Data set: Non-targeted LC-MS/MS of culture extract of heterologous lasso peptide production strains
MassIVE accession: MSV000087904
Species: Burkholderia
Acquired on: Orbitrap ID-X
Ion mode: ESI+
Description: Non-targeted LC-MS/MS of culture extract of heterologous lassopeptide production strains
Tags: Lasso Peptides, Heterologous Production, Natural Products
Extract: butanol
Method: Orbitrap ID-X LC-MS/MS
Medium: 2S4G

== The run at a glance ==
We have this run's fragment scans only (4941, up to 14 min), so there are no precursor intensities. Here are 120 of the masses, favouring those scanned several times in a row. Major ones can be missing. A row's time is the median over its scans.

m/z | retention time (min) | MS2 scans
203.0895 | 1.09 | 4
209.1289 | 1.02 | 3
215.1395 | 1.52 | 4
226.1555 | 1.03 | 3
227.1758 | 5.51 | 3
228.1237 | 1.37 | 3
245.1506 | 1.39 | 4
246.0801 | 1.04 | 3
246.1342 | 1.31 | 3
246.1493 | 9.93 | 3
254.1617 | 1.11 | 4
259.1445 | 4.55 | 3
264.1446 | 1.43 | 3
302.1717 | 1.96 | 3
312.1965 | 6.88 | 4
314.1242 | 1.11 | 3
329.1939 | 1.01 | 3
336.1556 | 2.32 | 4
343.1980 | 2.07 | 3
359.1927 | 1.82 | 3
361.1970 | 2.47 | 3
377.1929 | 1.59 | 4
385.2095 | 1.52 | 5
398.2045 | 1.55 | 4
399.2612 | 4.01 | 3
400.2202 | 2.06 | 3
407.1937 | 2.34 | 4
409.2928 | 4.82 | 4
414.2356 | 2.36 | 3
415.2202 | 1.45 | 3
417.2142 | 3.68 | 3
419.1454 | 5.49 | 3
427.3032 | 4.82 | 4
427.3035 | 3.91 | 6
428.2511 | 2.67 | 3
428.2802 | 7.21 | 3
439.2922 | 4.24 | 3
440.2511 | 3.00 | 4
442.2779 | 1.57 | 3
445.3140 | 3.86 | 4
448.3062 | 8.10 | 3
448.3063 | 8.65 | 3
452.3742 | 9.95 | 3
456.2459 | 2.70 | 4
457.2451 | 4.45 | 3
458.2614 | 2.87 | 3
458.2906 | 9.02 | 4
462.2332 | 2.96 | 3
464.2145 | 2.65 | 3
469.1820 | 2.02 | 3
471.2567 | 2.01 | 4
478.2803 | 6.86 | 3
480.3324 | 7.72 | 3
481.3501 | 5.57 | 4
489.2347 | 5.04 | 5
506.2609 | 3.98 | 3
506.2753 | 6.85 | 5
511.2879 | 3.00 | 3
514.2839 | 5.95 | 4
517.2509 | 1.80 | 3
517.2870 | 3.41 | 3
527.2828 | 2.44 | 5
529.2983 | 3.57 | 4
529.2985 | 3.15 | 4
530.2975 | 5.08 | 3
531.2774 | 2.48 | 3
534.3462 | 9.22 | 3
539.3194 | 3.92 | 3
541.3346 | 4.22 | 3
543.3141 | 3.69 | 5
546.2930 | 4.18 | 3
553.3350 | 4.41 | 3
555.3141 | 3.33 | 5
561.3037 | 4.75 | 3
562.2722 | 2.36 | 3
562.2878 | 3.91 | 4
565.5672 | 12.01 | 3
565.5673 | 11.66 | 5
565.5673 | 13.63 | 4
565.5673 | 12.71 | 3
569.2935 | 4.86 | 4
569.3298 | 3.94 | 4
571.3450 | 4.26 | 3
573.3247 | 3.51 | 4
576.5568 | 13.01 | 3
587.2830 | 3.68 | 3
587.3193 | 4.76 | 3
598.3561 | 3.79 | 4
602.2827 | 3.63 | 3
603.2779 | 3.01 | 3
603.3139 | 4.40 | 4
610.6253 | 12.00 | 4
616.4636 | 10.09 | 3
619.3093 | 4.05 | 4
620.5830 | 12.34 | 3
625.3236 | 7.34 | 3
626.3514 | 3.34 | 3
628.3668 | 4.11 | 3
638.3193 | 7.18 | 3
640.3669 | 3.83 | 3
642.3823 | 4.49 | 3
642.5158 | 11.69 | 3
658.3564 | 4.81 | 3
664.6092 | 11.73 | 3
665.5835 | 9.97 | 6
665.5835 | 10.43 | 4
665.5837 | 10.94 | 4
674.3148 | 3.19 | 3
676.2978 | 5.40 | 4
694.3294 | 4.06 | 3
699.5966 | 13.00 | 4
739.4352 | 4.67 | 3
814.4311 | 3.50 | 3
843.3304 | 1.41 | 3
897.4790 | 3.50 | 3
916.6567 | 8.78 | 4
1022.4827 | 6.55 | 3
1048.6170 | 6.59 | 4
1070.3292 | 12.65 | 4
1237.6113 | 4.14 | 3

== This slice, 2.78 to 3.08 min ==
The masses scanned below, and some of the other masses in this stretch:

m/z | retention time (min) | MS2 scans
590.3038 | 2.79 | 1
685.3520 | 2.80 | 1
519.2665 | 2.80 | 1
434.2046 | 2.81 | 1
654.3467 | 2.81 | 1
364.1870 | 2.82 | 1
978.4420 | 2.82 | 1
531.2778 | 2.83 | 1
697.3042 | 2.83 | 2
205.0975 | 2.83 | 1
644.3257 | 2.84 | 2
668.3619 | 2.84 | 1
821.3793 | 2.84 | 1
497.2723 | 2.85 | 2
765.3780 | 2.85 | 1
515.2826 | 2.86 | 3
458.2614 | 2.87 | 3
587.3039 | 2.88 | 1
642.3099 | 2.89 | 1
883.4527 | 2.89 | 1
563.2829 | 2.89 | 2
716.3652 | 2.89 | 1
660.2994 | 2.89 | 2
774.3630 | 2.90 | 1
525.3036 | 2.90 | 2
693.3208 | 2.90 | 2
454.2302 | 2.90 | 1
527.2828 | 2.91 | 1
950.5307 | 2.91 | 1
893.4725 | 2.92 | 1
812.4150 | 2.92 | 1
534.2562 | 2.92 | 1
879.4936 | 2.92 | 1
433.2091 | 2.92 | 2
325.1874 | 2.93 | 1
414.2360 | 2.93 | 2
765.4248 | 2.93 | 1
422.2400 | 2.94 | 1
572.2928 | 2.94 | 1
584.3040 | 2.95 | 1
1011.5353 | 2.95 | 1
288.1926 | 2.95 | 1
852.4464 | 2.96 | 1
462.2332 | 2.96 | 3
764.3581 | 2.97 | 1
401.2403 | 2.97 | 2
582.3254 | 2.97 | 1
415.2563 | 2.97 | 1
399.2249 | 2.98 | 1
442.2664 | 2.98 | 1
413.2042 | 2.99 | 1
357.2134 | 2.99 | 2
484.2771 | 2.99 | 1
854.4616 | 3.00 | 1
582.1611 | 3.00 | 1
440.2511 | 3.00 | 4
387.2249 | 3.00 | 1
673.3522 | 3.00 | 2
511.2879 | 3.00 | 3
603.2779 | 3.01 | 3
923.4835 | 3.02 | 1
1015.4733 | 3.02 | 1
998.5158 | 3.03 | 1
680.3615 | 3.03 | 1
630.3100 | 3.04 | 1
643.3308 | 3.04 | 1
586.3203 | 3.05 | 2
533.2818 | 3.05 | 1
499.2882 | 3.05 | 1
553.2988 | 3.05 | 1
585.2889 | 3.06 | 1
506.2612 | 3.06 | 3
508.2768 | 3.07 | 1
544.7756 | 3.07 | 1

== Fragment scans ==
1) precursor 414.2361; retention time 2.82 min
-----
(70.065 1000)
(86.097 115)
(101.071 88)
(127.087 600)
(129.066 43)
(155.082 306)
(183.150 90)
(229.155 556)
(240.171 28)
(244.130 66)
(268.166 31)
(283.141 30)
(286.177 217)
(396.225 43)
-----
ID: Ion C18H32N5O6+, likely [M+H]+ of C18H31N5O6; structure open.
Fragment ions: 70.065 = C4H8N+; 86.097 = C5H12N+; 101.071 = C4H9N2O+; 127.087 = C6H11N2O+; 129.066 = C5H9N2O2+; 155.082 = C7H11N2O2+; 183.150 = C10H19N2O+; 229.155 = C11H21N2O3+ (C7H11N3O3 lost); 244.130 = C10H18N3O4+ (C8H14N2O2 lost); 286.177 = C13H24N3O4+ (C5H8N2O2 lost); 396.225 = C18H30N5O5+ (H2O lost)

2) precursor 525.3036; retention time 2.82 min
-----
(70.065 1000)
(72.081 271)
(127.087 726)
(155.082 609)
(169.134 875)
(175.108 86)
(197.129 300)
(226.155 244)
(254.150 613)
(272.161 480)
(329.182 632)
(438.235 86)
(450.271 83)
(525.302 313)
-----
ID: Ion C24H41N6O7+, likely [M+H]+ of C24H40N6O7; structure open.
Fragment ions: 70.065 = C4H8N+; 72.081 = C4H10N+; 127.087 = C6H11N2O+; 155.082 = C7H11N2O2+; 169.134 = C9H17N2O+; 175.108 = C7H15N2O3+; 197.129 = C10H17N2O2+; 226.155 = C11H20N3O2+; 254.150 = C12H20N3O3+; 272.161 = C12H22N3O4+; 329.182 = C14H25N4O5+ (C10H16N2O2 lost); 438.235 = C20H32N5O6+ (C4H9NO lost); 450.271 = C22H36N5O5+ (C2H5NO2 lost); 525.302 = C24H41N6O7+ (precursor)
Possible structures for C24H40N6O7 [M+H]+ (probability): CC(C)C(NC(=O)C1CCCN1C(=O)CNC(=O)C(NC(=O)C1CCCN1C(=O)CN)C(C)C)C(=O)O (in silico), p=18%; something else, p=82%

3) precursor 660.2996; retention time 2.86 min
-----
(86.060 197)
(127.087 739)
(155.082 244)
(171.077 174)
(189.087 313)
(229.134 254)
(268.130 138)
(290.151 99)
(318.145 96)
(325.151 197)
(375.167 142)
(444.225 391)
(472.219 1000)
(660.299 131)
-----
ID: Ion C30H42N7O10+, likely [M+H]+ of C30H41N7O10; structure open.
Fragment ions: 86.060 = C4H8NO+; 127.087 = C6H11N2O+; 155.082 = C7H11N2O2+; 171.077 = C7H11N2O3+; 189.087 = C7H13N2O4+; 229.134 = C14H17N2O+; 290.151 = C15H20N3O3+; 325.151 = C14H21N4O5+; 375.167 = C18H23N4O5+; 660.299 = C30H42N7O10+ (precursor)

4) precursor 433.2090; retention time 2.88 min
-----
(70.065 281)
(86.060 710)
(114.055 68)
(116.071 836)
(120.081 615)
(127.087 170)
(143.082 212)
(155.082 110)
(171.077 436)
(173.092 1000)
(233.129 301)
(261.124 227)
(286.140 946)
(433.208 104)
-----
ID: Ion C21H29N4O6+, likely [M+H]+ of C21H28N4O6; structure open.
Fragment ions: 70.065 = C4H8N+; 86.060 = C4H8NO+; 114.055 = C5H8NO2+; 116.071 = C5H10NO2+; 120.081 = C8H10N+; 127.087 = C6H11N2O+; 143.082 = C6H11N2O2+; 155.082 = C7H11N2O2+; 171.077 = C7H11N2O3+; 173.092 = C7H13N2O3+; 233.129 = C13H17N2O2+; 261.124 = C14H17N2O3+ (C7H12N2O3 lost); 286.140 = C12H20N3O5+ (C9H9NO lost); 433.208 = C21H29N4O6+ (precursor)
Possible structures for C21H28N4O6 [M+H]+ (probability): NC(Cc1ccccc1)C(=O)N1CC(O)CC1C(=O)NCC(=O)N1CCCC1C(=O)O (in silico), p=22%; something else, p=78%

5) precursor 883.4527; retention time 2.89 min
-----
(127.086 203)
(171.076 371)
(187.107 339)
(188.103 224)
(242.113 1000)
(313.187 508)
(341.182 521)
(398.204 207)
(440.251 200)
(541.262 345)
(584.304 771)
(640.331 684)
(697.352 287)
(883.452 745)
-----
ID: Best ion formula, uncertain: C38H63N10O14+.
Fragment ions: 127.086 = C6H11N2O+; 171.076 = C7H11N2O3+; 187.107 = C8H15N2O3+; 188.103 = C7H14N3O3+; 242.113 = C10H16N3O4+; 313.187 = C14H25N4O4+; 697.352 = C30H49N8O11+ (C8H14N2O3 lost); 883.452 = C38H63N10O14+ (precursor)

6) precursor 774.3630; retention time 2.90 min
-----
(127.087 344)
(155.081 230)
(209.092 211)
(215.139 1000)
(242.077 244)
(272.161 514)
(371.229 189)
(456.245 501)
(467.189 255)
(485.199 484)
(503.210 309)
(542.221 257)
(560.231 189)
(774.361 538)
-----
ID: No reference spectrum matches. Formula: undetermined. Small ions: 155.081 C7H11N2O2+, 127.087 C6H11N2O+.

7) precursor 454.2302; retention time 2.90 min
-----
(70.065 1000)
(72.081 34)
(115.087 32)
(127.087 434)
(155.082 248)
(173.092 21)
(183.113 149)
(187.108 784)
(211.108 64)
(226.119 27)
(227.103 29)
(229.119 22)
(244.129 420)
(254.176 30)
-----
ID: Composition C20H32N5O7+; not identified further. Class: Polypeptides.
Fragment ions: 70.065 = C4H8N+; 127.087 = C6H11N2O+; 155.082 = C7H11N2O2+; 183.113 = C9H15N2O2+; 187.108 = C8H15N2O3+; 211.108 = C10H15N2O3+; 244.129 = C10H18N3O4+

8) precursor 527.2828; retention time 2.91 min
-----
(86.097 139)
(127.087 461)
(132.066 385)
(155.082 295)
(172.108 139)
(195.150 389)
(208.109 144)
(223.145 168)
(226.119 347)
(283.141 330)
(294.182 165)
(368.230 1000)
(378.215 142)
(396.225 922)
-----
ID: Ion C23H39N6O8+, likely [M+H]+ of C23H38N6O8; structure open.
Fragment ions: 86.097 = C5H12N+; 127.087 = C6H11N2O+; 132.066 = C5H10NO3+; 155.082 = C7H11N2O2+; 172.108 = C7H14N3O2+; 195.150 = C11H19N2O+; 208.109 = C10H14N3O2+; 223.145 = C12H19N2O2+; 226.119 = C10H16N3O3+; 283.141 = C12H19N4O4+; 294.182 = C15H24N3O3+; 368.230 = C17H30N5O4+ (C6H9NO4 lost); 378.215 = C18H28N5O4+ (C5H11NO4 lost); 396.225 = C18H30N5O5+ (C5H9NO3 lost)

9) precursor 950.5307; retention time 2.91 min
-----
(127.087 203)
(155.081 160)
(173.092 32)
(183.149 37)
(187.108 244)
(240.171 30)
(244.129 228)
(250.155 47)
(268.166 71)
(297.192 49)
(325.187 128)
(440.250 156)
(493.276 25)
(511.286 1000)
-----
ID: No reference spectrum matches. Formula: undetermined. Small ions: 155.081 C7H11N2O2+, 127.087 C6H11N2O+.

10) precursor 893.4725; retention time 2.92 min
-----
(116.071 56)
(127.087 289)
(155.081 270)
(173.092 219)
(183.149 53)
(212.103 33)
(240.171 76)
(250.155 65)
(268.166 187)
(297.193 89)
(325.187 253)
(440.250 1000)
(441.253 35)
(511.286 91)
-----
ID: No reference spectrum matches. Formula: undetermined. Small ions: 173.092 C7H13N2O3+, 155.081 C7H11N2O2+, 127.087 C6H11N2O+, 116.071 C5H10NO2+.

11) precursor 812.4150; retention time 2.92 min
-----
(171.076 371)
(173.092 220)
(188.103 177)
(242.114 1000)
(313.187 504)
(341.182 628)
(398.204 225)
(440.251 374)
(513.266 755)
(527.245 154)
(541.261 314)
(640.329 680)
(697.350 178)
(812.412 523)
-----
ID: Best ion formula, uncertain: C35H58N9O13+.
Fragment ions: 171.076 = C7H11N2O3+; 173.092 = C7H13N2O3+; 188.103 = C7H14N3O3+; 242.114 = C10H16N3O4+; 313.187 = C14H25N4O4+; 640.329 = C28H46N7O10+ (C7H12N2O3 lost); 697.350 = C30H49N8O11+ (C5H9NO2 lost); 812.412 = C35H58N9O13+ (precursor)

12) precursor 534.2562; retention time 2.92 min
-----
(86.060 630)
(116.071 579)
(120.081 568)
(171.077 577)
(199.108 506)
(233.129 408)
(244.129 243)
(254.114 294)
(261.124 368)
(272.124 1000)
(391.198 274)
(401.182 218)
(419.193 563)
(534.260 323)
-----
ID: Ion C25H36N5O8+, likely [M+H]+ of C25H35N5O8; structure open.
Fragment ions: 86.060 = C4H8NO+; 116.071 = C5H10NO2+; 120.081 = C8H10N+; 171.077 = C7H11N2O3+; 199.108 = C9H15N2O3+; 233.129 = C13H17N2O2+; 244.129 = C10H18N3O4+; 254.114 = C11H16N3O4+; 261.124 = C14H17N2O3+; 272.124 = C11H18N3O5+; 391.198 = C19H27N4O5+ (C6H9NO3 lost); 401.182 = C20H25N4O5+ (C5H11NO3 lost); 419.193 = C20H27N4O6+ (C5H9NO2 lost); 534.260 = C25H36N5O8+ (precursor)

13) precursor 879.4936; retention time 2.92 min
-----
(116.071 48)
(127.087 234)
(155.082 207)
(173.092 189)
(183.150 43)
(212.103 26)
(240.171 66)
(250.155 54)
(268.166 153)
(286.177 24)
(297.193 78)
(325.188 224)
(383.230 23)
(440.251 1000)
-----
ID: Ion C40H67N10O12+, likely [2M+H]+ of C20H33N5O6; structure open. Class: Polypeptides. Another ion of the same compound would help confirm this.
Fragment ions: 116.071 = C5H10NO2+; 127.087 = C6H11N2O+; 155.082 = C7H11N2O2+; 173.092 = C7H13N2O3+; 183.150 = C10H19N2O+; 240.171 = C12H22N3O2+; 250.155 = C13H20N3O2+; 268.166 = C13H22N3O3+; 297.193 = C14H25N4O3+

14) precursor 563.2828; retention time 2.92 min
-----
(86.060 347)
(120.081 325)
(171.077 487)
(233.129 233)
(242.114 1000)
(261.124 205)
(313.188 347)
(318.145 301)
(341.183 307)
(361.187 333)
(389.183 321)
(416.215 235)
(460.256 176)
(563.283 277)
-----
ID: Ion C26H39N6O8+, likely [M+H]+ of C26H38N6O8; structure open.
Fragment ions: 86.060 = C4H8NO+; 120.081 = C8H10N+; 171.077 = C7H11N2O3+; 233.129 = C13H17N2O2+; 242.114 = C10H16N3O4+; 261.124 = C14H17N2O3+; 313.188 = C14H25N4O4+; 318.145 = C16H20N3O4+; 341.183 = C15H25N4O5+; 361.187 = C18H25N4O4+; 389.183 = C19H25N4O5+ (C7H14N2O3 lost); 416.215 = C17H30N5O7+ (C9H9NO lost); 460.256 = C23H34N5O5+ (C3H5NO3 lost); 563.283 = C26H39N6O8+ (precursor)
Possible structures for C26H38N6O8 [M+H]+ (probability): CC(NC(=O)CNC(=O)C1CC(O)CN1C(=O)C(N)Cc1ccccc1)C(=O)NC(C(=O)NCC(=O)O)C(C)C (in silico), p=18%; something else, p=82%

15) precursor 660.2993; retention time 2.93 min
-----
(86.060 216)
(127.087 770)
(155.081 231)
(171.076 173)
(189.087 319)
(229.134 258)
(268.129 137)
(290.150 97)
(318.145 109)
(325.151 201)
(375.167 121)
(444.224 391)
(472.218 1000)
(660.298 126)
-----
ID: Ion C30H42N7O10+, likely [M+H]+ of C30H41N7O10; structure open.
Fragment ions: 86.060 = C4H8NO+; 127.087 = C6H11N2O+; 155.081 = C7H11N2O2+; 171.076 = C7H11N2O3+; 189.087 = C7H13N2O4+; 229.134 = C14H17N2O+; 268.129 = C12H18N3O4+; 290.150 = C15H20N3O3+; 375.167 = C18H23N4O5+; 660.298 = C30H42N7O10+ (precursor)

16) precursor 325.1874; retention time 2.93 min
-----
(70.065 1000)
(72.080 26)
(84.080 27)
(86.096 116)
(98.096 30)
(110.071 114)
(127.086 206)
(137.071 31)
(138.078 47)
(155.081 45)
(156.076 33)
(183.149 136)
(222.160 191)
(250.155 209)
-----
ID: Composition C15H25N4O4+; not identified further.
Fragment ions: 70.065 = C4H8N+; 86.096 = C5H12N+; 110.071 = C5H8N3+; 127.086 = C6H11N2O+ (C9H14N2O3 lost); 155.081 = C7H11N2O2+ (C8H14N2O2 lost); 183.149 = C10H19N2O+ (C5H6N2O3 lost); 222.160 = C12H20N3O+ (C3H5NO3 lost); 250.155 = C13H20N3O2+ (C2H5NO2 lost)

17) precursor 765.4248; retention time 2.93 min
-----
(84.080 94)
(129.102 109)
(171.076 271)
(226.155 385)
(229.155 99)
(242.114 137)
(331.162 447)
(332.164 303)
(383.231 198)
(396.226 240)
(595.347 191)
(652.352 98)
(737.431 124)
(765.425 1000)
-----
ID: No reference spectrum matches. Formula: undetermined. Losses from the precursor: CO to 737.431. Small ions: 171.076 C7H11N2O3+, 129.102 C6H13N2O+, 84.080 C5H10N+.

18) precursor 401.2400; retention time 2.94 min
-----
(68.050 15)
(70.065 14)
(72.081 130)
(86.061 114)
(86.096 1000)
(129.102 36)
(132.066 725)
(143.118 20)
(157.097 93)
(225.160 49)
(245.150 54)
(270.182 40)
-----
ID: Ion C18H33N4O6+, likely [M+H]+ of C18H32N4O6; structure open.
Fragment ions: 72.081 = C4H10N+; 86.061 = C4H8NO+; 86.096 = C5H12N+; 132.066 = C5H10NO3+; 157.097 = C7H13N2O2+; 225.160 = C12H21N2O2+ (C6H12N2O4 lost); 245.150 = C11H21N2O4+ (C7H12N2O2 lost); 270.182 = C13H24N3O3+ (C5H9NO3 lost)

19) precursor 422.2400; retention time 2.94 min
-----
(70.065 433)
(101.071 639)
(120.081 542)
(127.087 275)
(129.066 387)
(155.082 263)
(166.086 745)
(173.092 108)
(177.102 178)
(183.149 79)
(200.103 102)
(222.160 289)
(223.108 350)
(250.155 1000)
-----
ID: Appears at about the same time as scan 13, and together they fit one molecule, C20H33N5O6, as [2M+H]+ there and [M+H-H2O]+ here. The ion is then C20H32N5O5+.
Fragment ions: 70.065 = C4H8N+; 101.071 = C4H9N2O+; 120.081 = C8H10N+; 127.087 = C6H11N2O+; 129.066 = C5H9N2O2+; 155.082 = C7H11N2O2+; 166.086 = C9H12NO2+; 173.092 = C7H13N2O3+; 177.102 = C10H13N2O+; 183.149 = C10H19N2O+; 200.103 = C8H14N3O3+; 222.160 = C12H20N3O+; 223.108 = C11H15N2O3+ (C9H17N3O2 lost); 250.155 = C13H20N3O2+ (C7H12N2O3 lost)

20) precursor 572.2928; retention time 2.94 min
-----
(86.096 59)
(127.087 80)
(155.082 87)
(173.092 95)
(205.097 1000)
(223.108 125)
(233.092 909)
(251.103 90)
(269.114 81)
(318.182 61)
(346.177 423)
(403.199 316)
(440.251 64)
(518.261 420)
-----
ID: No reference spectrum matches. Candidate ion formulas, none certain: C25H42N5O10+, score 0.11. Losses from the precursor: 3 H2O to 518.261. Small ions: 173.092 C7H13N2O3+, 155.082 C7H11N2O2+, 127.087 C6H11N2O+, 86.096 C5H12N+.

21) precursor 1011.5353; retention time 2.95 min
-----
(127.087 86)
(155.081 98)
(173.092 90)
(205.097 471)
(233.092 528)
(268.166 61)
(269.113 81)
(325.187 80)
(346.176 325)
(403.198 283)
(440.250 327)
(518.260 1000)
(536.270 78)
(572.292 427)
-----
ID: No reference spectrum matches. Formula: undetermined. Small ions: 173.092 C7H13N2O3+, 155.081 C7H11N2O2+, 127.087 C6H11N2O+.

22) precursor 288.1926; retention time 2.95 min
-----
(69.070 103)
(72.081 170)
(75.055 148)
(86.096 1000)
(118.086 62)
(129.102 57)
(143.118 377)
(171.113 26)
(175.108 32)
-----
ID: [M+H]+ of C13H25N3O4; a weak lead is Ile-Gly-Val, CCC(C)C(N)C(=O)NCC(=O)NC(C(=O)O)C(C)C or something close to it. Class: Polypeptides.
Fragment ions: 69.070 = C5H9+; 72.081 = C4H10N+; 75.055 = C2H7N2O+; 86.096 = C5H12N+; 118.086 = C5H12NO2+ (C8H14N2O2 lost); 129.102 = C6H13N2O+ (C7H13NO3 lost); 143.118 = C7H15N2O+ (C6H11NO3 lost)

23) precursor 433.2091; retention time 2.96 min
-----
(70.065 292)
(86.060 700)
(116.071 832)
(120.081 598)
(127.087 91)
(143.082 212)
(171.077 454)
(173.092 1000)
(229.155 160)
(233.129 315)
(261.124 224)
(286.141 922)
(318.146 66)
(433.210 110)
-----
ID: Ion C21H29N4O6+, likely [M+H]+ of C21H28N4O6; structure open. Class: Carboxylic acids and derivatives.
Fragment ions: 70.065 = C4H8N+; 86.060 = C4H8NO+; 116.071 = C5H10NO2+; 120.081 = C8H10N+; 127.087 = C6H11N2O+; 143.082 = C6H11N2O2+; 171.077 = C7H11N2O3+; 173.092 = C7H13N2O3+; 229.155 = C11H21N2O3+; 233.129 = C13H17N2O2+; 261.124 = C14H17N2O3+ (C7H12N2O3 lost); 286.141 = C12H20N3O5+ (C9H9NO lost); 318.146 = C16H20N3O4+ (C5H9NO2 lost); 433.210 = C21H29N4O6+ (precursor)
Possible structures for C21H28N4O6 [M+H]+ (probability): NC(Cc1ccccc1)C(=O)N1CC(O)CC1C(=O)NCC(=O)N1CCCC1C(=O)O (in silico), p=22%; something else, p=78%

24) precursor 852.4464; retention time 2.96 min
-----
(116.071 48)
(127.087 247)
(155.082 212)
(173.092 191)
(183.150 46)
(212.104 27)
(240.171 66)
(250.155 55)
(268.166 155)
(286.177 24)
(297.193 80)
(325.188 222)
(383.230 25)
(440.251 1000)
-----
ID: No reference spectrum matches. Formula: undetermined. Small ions: 173.092 C7H13N2O3+, 155.082 C7H11N2O2+, 127.087 C6H11N2O+.

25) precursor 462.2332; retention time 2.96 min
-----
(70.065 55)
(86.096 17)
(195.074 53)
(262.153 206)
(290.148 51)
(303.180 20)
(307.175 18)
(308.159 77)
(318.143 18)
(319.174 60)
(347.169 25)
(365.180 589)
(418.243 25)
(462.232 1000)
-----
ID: Appears at about the same time as scan 13, and together they fit one molecule, C20H33N5O6, as [2M+H]+ there and [M+Na]+ here. The ion is then C20H33N5NaO6+.
Fragment ions: 70.065 = C4H8N+; 195.074 = C7H12N2NaO3+; 262.153 = C12H21N3NaO2+; 290.148 = C13H21N3NaO3+ (C7H12N2O3 lost); 308.159 = C13H23N3NaO4+ (C7H10N2O2 lost); 319.174 = C14H24N4NaO3+ (C6H9NO3 lost); 347.169 = C15H24N4NaO4+ (C5H9NO2 lost); 365.180 = C15H26N4NaO5+ (C5H7NO lost); 418.243 = C19H33N5NaO4+ (CO2 lost); 462.232 = C20H33N5NaO6+ (precursor)
Possible structures for C20H33N5O6 [M+Na]+ (probability): CC(C)CC(NC(=O)C1CCCN1C(=O)CN)C(=O)NCC(=O)N1CCCC1C(=O)O, p=13%; CCC(C)C(NC(=O)C1CCCN1C(=O)CN)C(=O)NCC(=O)N1CCCC1C(=O)O, p=3%; something else, p=84%

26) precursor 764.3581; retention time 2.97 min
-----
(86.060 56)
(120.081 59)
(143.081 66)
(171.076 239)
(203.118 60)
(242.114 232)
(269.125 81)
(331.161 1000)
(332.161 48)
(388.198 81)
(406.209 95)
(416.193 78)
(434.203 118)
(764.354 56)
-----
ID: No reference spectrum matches. Formula: undetermined. Small ions: 171.076 C7H11N2O3+, 143.081 C6H11N2O2+, 120.081 C8H10N+, 86.060 C4H8NO+.

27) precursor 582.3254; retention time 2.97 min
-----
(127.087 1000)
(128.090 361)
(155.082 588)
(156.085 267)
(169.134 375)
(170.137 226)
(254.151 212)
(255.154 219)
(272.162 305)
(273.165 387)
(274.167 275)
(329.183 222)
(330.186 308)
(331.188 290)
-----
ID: Ion C26H44N7O8+, likely [M+H]+ of C26H43N7O8; structure open. A better scan would help confirm this.
Fragment ions: 127.087 = C6H11N2O+; 155.082 = C7H11N2O2+; 169.134 = C9H17N2O+; 254.151 = C12H20N3O3+; 273.165 = C21H21+; 274.167 = C14H20N5O+; 329.183 = C14H25N4O5+; 331.188 = C16H23N6O2+

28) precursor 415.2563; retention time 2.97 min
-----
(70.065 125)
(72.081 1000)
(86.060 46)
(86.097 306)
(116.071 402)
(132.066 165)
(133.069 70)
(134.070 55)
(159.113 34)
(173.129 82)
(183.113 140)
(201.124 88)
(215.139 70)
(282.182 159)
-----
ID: Ion C19H35N4O6+, likely [M+H]+ of C19H34N4O6; structure open.
Fragment ions: 70.065 = C4H8N+; 72.081 = C4H10N+; 86.060 = C4H8NO+; 86.097 = C5H12N+; 116.071 = C5H10NO2+; 132.066 = C5H10NO3+; 173.129 = C8H17N2O2+; 183.113 = C9H15N2O2+; 201.124 = C9H17N2O3+; 215.139 = C10H19N2O3+; 282.182 = C14H24N3O3+ (C5H11NO3 lost)
Possible structures for C19H34N4O6 [M+H]+ (probability): CCC(C)C(N)C(=O)NC(CO)C(=O)NC(C(=O)N1CCCC1C(=O)O)C(C)C (in silico), p=16%; something else, p=84%

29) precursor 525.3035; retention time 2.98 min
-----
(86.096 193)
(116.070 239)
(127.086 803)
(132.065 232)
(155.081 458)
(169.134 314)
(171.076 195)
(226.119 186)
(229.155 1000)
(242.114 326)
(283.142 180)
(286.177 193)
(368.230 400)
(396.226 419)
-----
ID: Ion C24H41N6O7+, likely [M+H]+ of C24H40N6O7; structure open. A better scan would help confirm this.
Fragment ions: 86.096 = C5H12N+; 116.070 = C5H10NO2+; 127.086 = C6H11N2O+; 132.065 = C5H10NO3+; 155.081 = C7H11N2O2+; 169.134 = C9H17N2O+; 171.076 = C7H11N2O3+; 226.119 = C10H16N3O3+; 229.155 = C11H21N2O3+; 242.114 = C10H16N3O4+; 283.142 = C14H21NO5+•; 286.177 = C13H24N3O4+; 368.230 = C17H30N5O4+ (C7H11NO3 lost)

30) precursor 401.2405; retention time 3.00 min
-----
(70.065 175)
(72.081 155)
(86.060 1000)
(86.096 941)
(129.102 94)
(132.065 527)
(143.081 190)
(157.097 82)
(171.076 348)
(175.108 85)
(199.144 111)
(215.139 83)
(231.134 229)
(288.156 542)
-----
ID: Ion C18H33N4O6+, likely [M+H]+ of C18H32N4O6; structure open.
Fragment ions: 70.065 = C4H8N+; 72.081 = C4H10N+; 86.060 = C4H8NO+; 86.096 = C5H12N+; 129.102 = C6H13N2O+; 132.065 = C5H10NO3+; 143.081 = C6H11N2O2+; 157.097 = C7H13N2O2+; 171.076 = C7H11N2O3+; 175.108 = C7H15N2O3+; 199.144 = C10H19N2O2+; 215.139 = C10H19N2O3+ (C8H14N2O3 lost); 231.134 = C10H19N2O4+ (C8H14N2O2 lost); 288.156 = C12H22N3O5+ (C6H11NO lost)

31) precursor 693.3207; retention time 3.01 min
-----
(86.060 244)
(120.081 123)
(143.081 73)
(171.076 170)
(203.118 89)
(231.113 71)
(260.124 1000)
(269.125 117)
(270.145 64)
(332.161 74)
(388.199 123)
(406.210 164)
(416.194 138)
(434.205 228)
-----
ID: Best ion formula, uncertain: C30H45N8O11+.
Fragment ions: 86.060 = C4H8NO+; 120.081 = C8H10N+; 143.081 = C6H11N2O2+; 171.076 = C7H11N2O3+; 203.118 = C12H15N2O+; 231.113 = C13H15N2O2+; 260.124 = C10H18N3O5+; 270.145 = C12H20N3O4+; 388.199 = C19H26N5O4+; 406.210 = C19H28N5O5+; 434.205 = C20H28N5O6+

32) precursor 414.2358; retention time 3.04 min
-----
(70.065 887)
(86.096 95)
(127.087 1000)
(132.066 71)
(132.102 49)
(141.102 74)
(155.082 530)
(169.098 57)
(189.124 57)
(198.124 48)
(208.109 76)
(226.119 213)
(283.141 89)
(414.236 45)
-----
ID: Ion C18H32N5O6+, likely [M+H]+ of C18H31N5O6; structure open.
Fragment ions: 70.065 = C4H8N+; 86.096 = C5H12N+; 127.087 = C6H11N2O+; 132.066 = C5H10NO3+; 132.102 = C6H14NO2+; 141.102 = C7H13N2O+; 155.082 = C7H11N2O2+; 169.098 = C8H13N2O2+; 189.124 = C8H17N2O3+; 198.124 = C9H16N3O2+; 208.109 = C10H14N3O2+; 226.119 = C10H16N3O3+ (C8H16N2O3 lost); 283.141 = C12H19N4O4+ (C6H13NO2 lost); 414.236 = C18H32N5O6+ (precursor)

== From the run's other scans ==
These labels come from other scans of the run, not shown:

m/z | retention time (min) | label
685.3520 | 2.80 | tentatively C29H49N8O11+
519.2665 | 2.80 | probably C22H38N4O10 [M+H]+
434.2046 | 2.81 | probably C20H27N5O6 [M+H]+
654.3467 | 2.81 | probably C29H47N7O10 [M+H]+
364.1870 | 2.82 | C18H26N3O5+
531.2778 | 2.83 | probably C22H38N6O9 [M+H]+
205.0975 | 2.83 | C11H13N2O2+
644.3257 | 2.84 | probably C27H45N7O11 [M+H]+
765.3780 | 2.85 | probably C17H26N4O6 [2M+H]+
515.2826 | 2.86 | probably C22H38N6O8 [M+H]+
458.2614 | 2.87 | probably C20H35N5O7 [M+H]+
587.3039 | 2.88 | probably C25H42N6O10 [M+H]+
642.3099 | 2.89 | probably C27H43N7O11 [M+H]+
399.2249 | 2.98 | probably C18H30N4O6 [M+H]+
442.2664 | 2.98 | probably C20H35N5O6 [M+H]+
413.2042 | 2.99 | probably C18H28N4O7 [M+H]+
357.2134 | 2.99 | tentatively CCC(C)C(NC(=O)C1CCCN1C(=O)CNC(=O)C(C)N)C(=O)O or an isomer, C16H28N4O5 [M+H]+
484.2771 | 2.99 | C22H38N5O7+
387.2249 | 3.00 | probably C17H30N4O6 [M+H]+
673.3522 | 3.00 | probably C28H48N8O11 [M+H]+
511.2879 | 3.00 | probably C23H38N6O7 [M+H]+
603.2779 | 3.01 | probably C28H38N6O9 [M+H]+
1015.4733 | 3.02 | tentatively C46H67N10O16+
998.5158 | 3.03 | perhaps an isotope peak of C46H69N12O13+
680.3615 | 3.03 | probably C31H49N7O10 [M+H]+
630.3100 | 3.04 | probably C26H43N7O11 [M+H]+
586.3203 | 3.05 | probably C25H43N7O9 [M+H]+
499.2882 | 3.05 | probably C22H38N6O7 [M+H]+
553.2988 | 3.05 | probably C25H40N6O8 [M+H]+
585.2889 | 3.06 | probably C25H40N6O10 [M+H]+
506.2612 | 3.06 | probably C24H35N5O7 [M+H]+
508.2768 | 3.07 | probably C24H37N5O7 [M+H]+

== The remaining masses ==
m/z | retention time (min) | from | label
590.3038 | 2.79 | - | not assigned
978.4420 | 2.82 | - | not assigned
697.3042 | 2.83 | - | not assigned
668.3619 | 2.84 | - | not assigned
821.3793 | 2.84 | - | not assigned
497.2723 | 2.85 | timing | probably [M+H-H2O]+ of the molecule that gives 515.2826 (C22H38N6O8)
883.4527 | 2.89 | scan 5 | tentatively C38H63N10O14+
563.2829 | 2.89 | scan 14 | probably C26H38N6O8 [M+H]+
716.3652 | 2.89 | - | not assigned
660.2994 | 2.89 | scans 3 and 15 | probably C30H41N7O10 [M+H]+
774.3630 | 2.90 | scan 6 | not assigned
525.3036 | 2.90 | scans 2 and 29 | probably C24H40N6O7 [M+H]+
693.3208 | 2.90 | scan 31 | tentatively C30H45N8O11+
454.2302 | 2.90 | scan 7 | C20H32N5O7+
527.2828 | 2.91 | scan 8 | probably C23H38N6O8 [M+H]+
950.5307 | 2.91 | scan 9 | not assigned
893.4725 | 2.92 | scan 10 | not assigned
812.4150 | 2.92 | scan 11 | tentatively C35H58N9O13+
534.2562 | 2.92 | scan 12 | probably C25H35N5O8 [M+H]+
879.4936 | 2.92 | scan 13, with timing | probably [2M+H]+ of the molecule that gives 462.2332 (C20H33N5O6)
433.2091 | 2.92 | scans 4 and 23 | probably C21H28N4O6 [M+H]+
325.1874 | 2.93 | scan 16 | C15H25N4O4+
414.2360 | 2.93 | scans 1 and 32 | probably C18H31N5O6 [M+H]+
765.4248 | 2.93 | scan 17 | not assigned
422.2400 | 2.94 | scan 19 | tentatively C20H32N5O5+
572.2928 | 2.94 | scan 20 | not assigned
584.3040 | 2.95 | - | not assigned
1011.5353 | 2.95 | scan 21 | not assigned
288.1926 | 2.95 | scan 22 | tentatively Ile-Gly-Val or an isomer, C13H25N3O4 [M+H]+
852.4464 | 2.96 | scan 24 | not assigned
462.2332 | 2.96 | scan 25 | probably C20H33N5O6 [M+Na]+
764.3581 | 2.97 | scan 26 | not assigned
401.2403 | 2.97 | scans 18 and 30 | probably C18H32N4O6 [M+H]+
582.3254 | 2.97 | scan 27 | probably C26H43N7O8 [M+H]+
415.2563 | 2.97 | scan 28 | probably C19H34N4O6 [M+H]+
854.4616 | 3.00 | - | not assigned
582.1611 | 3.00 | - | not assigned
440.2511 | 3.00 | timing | probably [M+H]+ of the molecule that gives 462.2332 (C20H33N5O6)
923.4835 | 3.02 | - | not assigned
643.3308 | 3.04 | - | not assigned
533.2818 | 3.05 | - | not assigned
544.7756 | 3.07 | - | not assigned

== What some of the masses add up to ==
- At 2.86 min, 2 masses probably come from one molecule, C22H38N6O8: 515.2826 [M+H]+ and 497.2723 [M+H-H2O]+.
- At 2.96 min, 3 masses probably come from one molecule, C20H33N5O6: 462.2332 [M+Na]+, 440.2511 [M+H]+ and 879.4936 [2M+H]+.